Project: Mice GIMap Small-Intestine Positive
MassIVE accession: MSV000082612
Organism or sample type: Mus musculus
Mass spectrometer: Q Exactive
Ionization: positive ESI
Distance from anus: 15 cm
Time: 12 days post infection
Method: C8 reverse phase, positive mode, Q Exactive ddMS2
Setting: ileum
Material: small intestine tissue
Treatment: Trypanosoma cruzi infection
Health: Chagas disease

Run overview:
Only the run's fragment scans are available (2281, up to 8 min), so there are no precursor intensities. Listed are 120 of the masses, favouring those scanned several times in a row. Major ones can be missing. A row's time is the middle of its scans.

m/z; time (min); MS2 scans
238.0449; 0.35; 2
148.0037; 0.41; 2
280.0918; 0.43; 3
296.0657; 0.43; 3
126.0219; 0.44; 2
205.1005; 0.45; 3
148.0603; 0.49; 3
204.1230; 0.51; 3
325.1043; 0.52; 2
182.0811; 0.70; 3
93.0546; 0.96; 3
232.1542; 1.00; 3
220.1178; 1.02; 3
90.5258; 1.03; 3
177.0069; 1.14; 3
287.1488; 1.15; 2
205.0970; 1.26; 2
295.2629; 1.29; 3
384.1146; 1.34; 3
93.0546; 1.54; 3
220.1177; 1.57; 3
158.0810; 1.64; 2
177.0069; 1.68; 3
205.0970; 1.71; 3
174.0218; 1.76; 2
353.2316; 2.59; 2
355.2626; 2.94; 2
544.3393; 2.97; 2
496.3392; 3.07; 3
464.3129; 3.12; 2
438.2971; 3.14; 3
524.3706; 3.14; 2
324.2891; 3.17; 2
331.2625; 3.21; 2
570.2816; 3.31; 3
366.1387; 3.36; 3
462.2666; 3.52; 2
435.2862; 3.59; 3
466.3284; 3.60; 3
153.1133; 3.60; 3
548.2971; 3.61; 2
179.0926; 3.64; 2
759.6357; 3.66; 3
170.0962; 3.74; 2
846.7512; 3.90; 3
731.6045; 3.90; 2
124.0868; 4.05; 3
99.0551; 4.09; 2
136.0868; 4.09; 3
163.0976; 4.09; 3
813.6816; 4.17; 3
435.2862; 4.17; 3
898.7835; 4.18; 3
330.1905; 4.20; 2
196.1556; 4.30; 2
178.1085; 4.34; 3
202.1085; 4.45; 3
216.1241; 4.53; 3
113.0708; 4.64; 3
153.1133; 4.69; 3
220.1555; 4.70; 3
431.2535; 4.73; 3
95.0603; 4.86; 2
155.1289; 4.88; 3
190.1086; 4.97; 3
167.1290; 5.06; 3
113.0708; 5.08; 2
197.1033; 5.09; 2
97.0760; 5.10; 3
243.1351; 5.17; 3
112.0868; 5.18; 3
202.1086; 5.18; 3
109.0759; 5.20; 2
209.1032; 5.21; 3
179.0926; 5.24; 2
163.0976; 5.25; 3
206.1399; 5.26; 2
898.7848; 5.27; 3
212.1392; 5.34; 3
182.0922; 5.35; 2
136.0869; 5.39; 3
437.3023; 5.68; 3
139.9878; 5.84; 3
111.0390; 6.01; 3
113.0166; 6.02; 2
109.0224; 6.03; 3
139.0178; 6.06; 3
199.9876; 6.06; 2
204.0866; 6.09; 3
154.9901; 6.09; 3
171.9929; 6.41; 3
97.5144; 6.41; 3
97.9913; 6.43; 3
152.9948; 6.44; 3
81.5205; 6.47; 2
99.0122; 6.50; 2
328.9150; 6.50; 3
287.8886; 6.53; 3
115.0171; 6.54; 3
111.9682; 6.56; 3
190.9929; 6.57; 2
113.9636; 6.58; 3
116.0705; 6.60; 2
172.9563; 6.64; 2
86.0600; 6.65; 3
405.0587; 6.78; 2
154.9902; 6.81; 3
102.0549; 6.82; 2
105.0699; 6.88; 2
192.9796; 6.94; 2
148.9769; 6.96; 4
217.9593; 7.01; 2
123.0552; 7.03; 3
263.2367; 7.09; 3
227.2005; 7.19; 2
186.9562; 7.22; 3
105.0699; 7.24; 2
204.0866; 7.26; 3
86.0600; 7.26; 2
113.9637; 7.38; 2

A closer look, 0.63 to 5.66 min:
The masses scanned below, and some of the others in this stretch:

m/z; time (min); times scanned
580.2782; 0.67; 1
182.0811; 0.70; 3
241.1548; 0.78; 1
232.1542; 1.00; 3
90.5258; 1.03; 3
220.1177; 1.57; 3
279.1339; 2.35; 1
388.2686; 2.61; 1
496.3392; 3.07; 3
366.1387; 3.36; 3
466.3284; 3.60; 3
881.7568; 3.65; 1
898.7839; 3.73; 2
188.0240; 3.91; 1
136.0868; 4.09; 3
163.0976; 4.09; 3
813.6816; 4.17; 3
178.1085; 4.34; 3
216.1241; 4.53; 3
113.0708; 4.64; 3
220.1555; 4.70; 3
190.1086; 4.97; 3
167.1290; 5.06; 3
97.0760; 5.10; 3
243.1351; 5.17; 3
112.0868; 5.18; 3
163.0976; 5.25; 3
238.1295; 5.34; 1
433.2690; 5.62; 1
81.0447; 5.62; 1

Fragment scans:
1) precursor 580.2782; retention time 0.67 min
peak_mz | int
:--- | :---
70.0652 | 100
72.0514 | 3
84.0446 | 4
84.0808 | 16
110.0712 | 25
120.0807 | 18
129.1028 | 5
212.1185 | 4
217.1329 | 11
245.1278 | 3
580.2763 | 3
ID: Small ions: 120.0807 C8H10N+, 110.0712 C5H8N3+, 84.0808 C5H10N+, 70.0652 C4H8N+. Often a marker: 120.0807 (phenylalanine immonium), 110.0712 (histidine immonium), 84.0808 (lysine or pipecolate immonium); isomers are possible.

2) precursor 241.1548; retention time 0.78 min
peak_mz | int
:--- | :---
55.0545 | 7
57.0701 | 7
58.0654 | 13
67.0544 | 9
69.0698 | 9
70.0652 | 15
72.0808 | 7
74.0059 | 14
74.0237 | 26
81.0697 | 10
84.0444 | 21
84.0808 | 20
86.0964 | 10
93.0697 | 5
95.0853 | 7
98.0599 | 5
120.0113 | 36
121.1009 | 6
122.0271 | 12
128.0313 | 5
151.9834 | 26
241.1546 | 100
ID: Ion formula probably C12H21N2O3+. This spectrum alone may not be enough to confirm it.
Peaks:
- 241.1546 C12H21N2O3+ precursor
- 121.1009 C9H13+
- 98.0599 C5H8NO+
- 95.0853 C7H11+
- 93.0697 C7H9+
- 86.0964 C5H12N+
- 84.0808 C5H10N+
- 84.0444 C4H6NO+
- 81.0697 C6H9+
- 74.0237 C2H4NO2+
- 72.0808 C4H10N+
- 70.0652 C4H8N+
- 69.0698 C5H9+
- 67.0544 C5H7+
- 58.0654 C3H8N+
- 57.0701 C4H9+
- 55.0545 C4H7+

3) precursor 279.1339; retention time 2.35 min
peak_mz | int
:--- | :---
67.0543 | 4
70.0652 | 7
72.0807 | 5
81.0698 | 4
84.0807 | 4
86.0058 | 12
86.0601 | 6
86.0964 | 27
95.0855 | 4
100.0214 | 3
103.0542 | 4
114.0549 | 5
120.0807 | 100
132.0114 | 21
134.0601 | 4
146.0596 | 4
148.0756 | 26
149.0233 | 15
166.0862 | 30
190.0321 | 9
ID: The ion is C14H19N2O4+. Possibly formed in the source.
Peaks:
- 166.0862 C9H12NO2+
- 149.0233 C8H5O3+
- 148.0756 C9H10NO+
- 134.0601 C8H8NO+
- 120.0807 C8H10N+
- 114.0549 C5H8NO2+
- 103.0542 C8H7+
- 86.0964 C5H12N+
- 86.0601 C4H8NO+
- 84.0807 C5H10N+
- 81.0698 C6H9+
- 72.0807 C4H10N+
- 70.0652 C4H8N+

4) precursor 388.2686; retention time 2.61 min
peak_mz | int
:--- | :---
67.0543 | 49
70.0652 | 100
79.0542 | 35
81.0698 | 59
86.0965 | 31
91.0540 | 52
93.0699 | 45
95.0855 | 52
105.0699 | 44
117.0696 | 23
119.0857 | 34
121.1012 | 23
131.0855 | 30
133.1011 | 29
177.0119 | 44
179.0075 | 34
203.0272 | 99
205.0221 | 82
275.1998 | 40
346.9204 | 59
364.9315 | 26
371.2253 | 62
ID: Ion formula probably C20H38NO6+. This ion alone may not settle the call.
Peaks:
- 275.1998 C18H27O2+
- 133.1011 C10H13+
- 131.0855 C10H11+
- 121.1012 C9H13+
- 119.0857 C9H11+
- 117.0696 C9H9+
- 105.0699 C8H9+
- 95.0855 C7H11+
- 93.0699 C7H9+
- 91.0540 C7H7+
- 86.0965 C5H12N+
- 81.0698 C6H9+
- 79.0542 C6H7+
- 70.0652 C4H8N+
- 67.0543 C5H7+

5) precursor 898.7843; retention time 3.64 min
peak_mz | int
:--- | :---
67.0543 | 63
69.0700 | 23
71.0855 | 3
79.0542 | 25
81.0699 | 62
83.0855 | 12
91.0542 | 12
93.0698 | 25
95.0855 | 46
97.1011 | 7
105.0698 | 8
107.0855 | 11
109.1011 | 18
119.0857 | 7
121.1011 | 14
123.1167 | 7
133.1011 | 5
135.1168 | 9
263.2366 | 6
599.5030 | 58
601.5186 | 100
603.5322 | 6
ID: [M+NH4]+ of TG 54:5, C57H100O6 (rule-based lipid annotation). Only the total of carbons and double bonds is known.
Peaks:
- 603.5322 C39H71O4+
- 601.5186 C39H69O4+
- 599.5030 C39H67O4+
- 263.2366 C18H31O+
- 135.1168 C10H15+
- 133.1011 C10H13+
- 123.1167 C9H15+
- 121.1011 C9H13+
- 119.0857 C9H11+
- 109.1011 C8H13+
- 107.0855 C8H11+
- 105.0698 C8H9+
- 97.1011 C7H13+
- 95.0855 C7H11+
- 93.0698 C7H9+
- 91.0542 C7H7+
- 83.0855 C6H11+
- 81.0699 C6H9+
- 79.0542 C6H7+
- 69.0700 C5H9+
- 67.0543 C5H7+

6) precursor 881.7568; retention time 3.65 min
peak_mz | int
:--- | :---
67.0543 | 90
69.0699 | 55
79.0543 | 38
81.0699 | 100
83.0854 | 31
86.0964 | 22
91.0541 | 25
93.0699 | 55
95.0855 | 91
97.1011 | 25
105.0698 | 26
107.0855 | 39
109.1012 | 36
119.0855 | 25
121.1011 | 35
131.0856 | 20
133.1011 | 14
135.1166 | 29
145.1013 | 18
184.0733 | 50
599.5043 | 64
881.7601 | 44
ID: Elutes with scan 5, and together they fit one molecule, C57H100O6, as [M+NH4]+ there and [M+H]+ here. Going by this scan only: Small ions: 145.1013 C11H13+, 135.1166 C10H15+, 133.1011 C10H13+, 131.0856 C10H11+, 121.1011 C9H13+, 119.0855 C9H11+, 109.1012 C8H13+, 107.0855 C8H11+, 105.0698 C8H9+, 97.1011 C7H13+, 95.0855 C7H11+, 93.0699 C7H9+, 91.0541 C7H7+, 86.0964 C5H12N+, 83.0854 C6H11+, 81.0699 C6H9+, 79.0543 C6H7+, 69.0699 C5H9+, 67.0543 C5H7+. Often a marker: 91.0541 (benzyl or tropylium); isomers are possible.

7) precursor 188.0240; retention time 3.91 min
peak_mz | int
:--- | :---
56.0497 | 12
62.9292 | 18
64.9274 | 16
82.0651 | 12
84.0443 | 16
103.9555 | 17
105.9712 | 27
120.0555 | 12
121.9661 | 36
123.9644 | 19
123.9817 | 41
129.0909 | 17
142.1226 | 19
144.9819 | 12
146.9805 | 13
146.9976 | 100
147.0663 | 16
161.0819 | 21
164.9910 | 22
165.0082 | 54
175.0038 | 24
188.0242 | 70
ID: Small ions: 120.0555 C6H6N3+, 84.0443 C4H6NO+, 56.0497 C3H6N+. Often a marker: 84.0443 (glutamate or glutamine fragment); isomers are possible.

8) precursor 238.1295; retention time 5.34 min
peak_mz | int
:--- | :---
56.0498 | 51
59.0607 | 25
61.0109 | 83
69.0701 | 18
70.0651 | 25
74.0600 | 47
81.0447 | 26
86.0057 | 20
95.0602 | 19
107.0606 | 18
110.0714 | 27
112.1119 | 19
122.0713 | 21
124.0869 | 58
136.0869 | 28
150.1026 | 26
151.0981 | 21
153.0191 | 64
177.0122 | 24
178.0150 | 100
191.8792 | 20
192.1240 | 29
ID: Ion formula probably C10H16N5O2+. This ion alone may not settle the call.
Peaks:
- 192.1240 C9H14N5+
- 151.0981 C7H11N4+
- 150.1026 C8H12N3+
- 136.0869 C7H10N3+
- 124.0869 C6H10N3+
- 122.0713 C6H8N3+
- 112.1119 C7H14N+
- 110.0714 C5H8N3+
- 107.0606 C6H7N2+
- 95.0602 C5H7N2+
- 81.0447 C4H5N2+
- 74.0600 C3H8NO+
- 70.0651 C4H8N+
- 69.0701 C5H9+
- 59.0607 C2H7N2+
- 56.0498 C3H6N+

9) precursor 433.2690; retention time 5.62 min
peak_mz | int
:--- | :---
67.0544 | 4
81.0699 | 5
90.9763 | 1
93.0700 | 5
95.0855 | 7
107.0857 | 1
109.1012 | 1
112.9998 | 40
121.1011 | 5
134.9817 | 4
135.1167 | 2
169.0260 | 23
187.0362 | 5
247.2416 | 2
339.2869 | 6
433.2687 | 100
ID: Likely formula C22H41O6P ([M+H]+, ion C22H42O6P+).
Peaks:
- 433.2687 C22H42O6P+ precursor
- 247.2416 C18H31+
- 187.0362 C4H12O6P+
- 169.0260 C4H10O5P+
- 135.1167 C10H15+
- 121.1011 C9H13+
- 112.9998 CH6O4P+
- 95.0855 C7H11+
- 93.0700 C7H9+
- 81.0699 C6H9+
- 67.0544 C5H7+
Ranked candidates:
- CCCCCCCCC=CCCCCCCCC(=O)OCC1COP(=O)(OC)O1 as [M+H]+ 26%
- CCCCCC=CCC=CCCCCCCC=COCC(O)COP(=O)(O)OC as [M+H]+ (in silico) 9%
- CCCCCCCCC=CCCCCCCCC(=O)OCC(O)COP(=O)(O)OC as [M+H-H2O]+ 3%
- not listed 62%

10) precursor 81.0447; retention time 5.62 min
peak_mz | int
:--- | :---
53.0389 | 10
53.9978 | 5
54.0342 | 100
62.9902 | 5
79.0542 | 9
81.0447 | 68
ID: Likely formula C4H4N2 ([M+H]+, ion C4H5N2+).
Peaks:
- 81.0447 C4H5N2+ precursor
- 54.0342 C3H4N+
Ranked candidates for C4H4N2 [M+H]+:
- Pyrazine, c1cnccn1 15%
- Pyrimidine, c1cncnc1 15%
- Pyridazine, c1ccnnc1 5%
- not listed 65%

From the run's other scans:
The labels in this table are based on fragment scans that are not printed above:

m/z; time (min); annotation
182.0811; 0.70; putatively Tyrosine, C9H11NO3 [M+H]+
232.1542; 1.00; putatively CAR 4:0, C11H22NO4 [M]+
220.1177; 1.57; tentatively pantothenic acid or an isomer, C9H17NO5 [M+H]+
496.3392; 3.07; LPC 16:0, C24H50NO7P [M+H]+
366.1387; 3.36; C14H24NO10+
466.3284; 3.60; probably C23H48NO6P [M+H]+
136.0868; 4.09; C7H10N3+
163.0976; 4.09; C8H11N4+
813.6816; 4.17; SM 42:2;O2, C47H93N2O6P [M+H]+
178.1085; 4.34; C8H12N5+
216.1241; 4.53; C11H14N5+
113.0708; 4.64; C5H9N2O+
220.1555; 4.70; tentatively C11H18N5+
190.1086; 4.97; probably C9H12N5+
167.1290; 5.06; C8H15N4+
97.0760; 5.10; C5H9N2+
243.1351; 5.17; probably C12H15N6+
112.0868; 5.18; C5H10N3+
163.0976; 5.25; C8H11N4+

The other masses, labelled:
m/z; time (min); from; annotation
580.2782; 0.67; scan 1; not assigned
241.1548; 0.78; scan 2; tentatively C12H21N2O3+
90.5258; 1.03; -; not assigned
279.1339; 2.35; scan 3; probably C14H19N2O4+
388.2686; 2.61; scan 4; tentatively C20H38NO6+
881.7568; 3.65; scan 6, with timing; probably [M+H]+ of the molecule that gives 898.7839 (TG 54:5)
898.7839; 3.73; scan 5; TG 54:5, C57H100O6 [M+NH4]+
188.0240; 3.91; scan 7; not assigned
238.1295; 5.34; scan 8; tentatively C10H16N5O2+
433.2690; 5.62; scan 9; probably C22H41O6P [M+H]+
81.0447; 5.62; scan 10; probably C4H4N2 [M+H]+

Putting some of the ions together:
- At 3.73 min, 2 masses probably come from one molecule, TG 54:5 (C57H100O6): 898.7839 [M+NH4]+ and 881.7568 [M+H]+.